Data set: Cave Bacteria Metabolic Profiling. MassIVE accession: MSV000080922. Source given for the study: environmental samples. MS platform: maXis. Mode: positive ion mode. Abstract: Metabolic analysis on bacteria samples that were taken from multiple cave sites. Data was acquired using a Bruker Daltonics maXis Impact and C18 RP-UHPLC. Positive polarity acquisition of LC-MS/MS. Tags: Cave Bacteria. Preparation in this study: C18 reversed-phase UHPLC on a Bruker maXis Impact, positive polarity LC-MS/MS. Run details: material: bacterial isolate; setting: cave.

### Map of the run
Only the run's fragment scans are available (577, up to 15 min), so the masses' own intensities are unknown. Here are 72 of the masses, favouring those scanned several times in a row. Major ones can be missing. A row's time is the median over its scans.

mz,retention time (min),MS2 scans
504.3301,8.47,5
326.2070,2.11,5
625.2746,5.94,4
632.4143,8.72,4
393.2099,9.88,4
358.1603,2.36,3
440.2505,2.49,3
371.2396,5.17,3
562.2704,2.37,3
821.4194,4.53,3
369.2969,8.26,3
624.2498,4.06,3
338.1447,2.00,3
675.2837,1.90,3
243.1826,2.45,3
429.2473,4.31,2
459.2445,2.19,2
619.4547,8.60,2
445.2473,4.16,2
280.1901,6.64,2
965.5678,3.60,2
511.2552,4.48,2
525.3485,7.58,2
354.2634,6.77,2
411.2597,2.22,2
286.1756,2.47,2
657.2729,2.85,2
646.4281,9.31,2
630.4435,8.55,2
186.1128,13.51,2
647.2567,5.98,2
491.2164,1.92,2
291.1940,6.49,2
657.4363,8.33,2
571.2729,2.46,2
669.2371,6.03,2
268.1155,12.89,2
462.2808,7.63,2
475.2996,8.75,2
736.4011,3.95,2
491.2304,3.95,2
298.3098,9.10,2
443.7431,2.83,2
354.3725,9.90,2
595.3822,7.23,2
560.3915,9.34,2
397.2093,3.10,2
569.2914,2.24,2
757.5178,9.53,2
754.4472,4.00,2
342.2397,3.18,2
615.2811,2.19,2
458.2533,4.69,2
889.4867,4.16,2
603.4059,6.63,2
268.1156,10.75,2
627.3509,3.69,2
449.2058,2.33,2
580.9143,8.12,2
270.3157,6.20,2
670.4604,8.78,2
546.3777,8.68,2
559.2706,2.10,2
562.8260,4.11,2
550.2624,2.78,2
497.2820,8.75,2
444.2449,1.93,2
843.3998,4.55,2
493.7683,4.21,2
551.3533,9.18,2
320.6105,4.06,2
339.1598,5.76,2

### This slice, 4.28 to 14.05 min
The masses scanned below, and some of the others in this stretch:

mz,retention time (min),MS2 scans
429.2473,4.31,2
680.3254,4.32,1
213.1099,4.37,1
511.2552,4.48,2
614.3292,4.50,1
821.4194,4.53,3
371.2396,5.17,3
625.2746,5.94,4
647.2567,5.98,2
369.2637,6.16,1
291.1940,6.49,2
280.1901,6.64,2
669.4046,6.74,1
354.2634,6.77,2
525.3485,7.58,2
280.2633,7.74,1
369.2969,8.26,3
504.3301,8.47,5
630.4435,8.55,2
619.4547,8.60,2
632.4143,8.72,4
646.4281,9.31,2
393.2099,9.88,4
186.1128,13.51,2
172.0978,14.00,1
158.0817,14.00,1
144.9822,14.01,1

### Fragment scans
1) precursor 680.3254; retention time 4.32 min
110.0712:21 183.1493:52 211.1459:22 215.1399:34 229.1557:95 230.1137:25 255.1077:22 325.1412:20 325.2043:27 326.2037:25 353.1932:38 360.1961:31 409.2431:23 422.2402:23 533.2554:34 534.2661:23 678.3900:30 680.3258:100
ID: Best ion formula, uncertain: C33H47N5NaO9+. Another ion of the same compound would help confirm this.
Peaks:
  110.0712 C5H8N3+
  183.1493 C10H19N2O+
  680.3258 C33H47N5NaO9+ (precursor)

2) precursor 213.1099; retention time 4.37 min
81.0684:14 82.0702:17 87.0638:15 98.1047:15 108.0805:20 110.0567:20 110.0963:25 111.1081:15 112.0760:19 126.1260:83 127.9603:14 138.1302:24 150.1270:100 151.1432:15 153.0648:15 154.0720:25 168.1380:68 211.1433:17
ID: Mass differences fit C5H8O4 to 81.0684. Formula: undetermined. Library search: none.

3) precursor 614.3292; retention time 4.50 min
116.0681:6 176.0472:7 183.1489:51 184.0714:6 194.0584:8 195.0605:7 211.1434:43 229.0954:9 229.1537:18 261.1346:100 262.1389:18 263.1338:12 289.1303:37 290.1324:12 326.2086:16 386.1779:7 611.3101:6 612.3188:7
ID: Best ion formula, uncertain: C30H44N7O7+.
Peaks:
  183.1489 C10H19N2O+
  184.0714 C7H10N3O3+
  211.1434 C11H19N2O2+
  229.1537 C11H21N2O3+
  263.1338 C9H19N4O5+
  386.1779 C14H24N7O6+

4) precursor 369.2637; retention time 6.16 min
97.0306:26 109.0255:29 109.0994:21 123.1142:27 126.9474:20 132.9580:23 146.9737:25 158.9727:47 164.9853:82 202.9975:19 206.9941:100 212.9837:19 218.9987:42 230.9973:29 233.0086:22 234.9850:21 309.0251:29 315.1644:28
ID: Best ion formula, uncertain: C21H37O5+. Another ion of the same compound would help confirm this. Much of the strong signal is not assigned to this ion.

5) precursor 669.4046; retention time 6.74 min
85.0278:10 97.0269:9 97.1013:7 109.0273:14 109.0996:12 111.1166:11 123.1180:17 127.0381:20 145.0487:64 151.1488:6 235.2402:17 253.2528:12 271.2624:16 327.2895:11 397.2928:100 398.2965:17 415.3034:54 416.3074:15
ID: Best ion formula, uncertain: C32H61O14+.
Peaks:
  85.0278 C4H5O2+
  97.0269 C5H5O2+
  97.1013 C7H13+
  109.0273 C6H5O2+
  109.0996 C8H13+
  111.1166 C8H15+
  123.1180 C9H15+
  127.0381 C6H7O3+
  145.0487 C6H9O4+
  151.1488 C11H19+
  235.2402 C17H31+
  253.2528 C17H33O+
  271.2624 C17H35O2+
  327.2895 C20H39O3+
  397.2928 C23H41O5+
  415.3034 C23H43O6+

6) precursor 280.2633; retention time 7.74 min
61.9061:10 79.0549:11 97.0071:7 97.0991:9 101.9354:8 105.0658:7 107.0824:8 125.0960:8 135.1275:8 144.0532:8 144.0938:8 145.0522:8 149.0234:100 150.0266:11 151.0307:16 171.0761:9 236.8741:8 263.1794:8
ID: Small ions: 79.0549 C6H7+. Formula: undetermined. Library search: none.

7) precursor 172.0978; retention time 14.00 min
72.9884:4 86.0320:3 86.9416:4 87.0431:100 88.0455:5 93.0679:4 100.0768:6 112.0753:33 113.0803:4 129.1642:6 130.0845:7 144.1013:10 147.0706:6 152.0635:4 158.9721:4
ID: Best ion formula, uncertain: C8H14NO3+.
Peaks:
  87.0431 C4H7O2+ loss of C4H7NO
  100.0768 C5H10NO+ loss of C3H4O2
  112.0753 C6H10NO+ loss of C2H4O2
  130.0845 C6H12NO2+ loss of C2H2O
  144.1013 C7H14NO2+ loss of CO

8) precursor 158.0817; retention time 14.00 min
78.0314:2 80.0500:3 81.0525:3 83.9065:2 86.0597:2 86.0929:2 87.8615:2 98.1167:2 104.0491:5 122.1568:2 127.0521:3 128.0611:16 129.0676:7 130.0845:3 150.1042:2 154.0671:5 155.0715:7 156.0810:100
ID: Best ion formula, uncertain: C7H12NO3+. This scan alone may not settle the call. Much of the strong signal is not assigned to this ion.

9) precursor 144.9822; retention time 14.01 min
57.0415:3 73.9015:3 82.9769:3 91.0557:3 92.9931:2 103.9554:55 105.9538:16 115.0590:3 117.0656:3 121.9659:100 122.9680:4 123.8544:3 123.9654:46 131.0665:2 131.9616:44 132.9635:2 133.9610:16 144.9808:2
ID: Likely inorganic or metal-containing ion.

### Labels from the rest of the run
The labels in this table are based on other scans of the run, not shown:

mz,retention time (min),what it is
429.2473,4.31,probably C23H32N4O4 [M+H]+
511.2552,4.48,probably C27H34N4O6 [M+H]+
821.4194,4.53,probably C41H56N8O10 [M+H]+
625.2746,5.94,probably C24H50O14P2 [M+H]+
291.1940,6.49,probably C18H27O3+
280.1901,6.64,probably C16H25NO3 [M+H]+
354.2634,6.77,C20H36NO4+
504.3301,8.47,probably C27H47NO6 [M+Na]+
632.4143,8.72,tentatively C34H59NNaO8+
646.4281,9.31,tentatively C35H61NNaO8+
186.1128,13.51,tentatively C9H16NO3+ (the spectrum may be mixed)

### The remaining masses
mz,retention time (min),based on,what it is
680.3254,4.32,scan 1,tentatively C33H47N5NaO9+
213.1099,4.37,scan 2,unassigned
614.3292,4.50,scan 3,tentatively C30H44N7O7+
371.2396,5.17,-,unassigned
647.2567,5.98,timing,probably [M+Na]+ of the molecule that gives 625.2746 (C24H50O14P2)
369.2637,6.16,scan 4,tentatively C21H37O5+ (the spectrum may be mixed)
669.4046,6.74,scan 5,tentatively C32H61O14+
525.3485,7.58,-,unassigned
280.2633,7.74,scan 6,unassigned
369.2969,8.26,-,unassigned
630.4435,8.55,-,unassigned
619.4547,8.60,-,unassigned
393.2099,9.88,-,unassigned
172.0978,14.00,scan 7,tentatively C8H14NO3+
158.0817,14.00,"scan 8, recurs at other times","tentatively C7H12NO3+ (the spectrum may be mixed) (perhaps background, or a peak's tail)"
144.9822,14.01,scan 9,probably an inorganic or metal-containing ion

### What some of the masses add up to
- At 5.94 min, 2 masses probably come from one molecule, C24H50O14P2: 625.2746 [M+H]+ and 647.2567 [M+Na]+.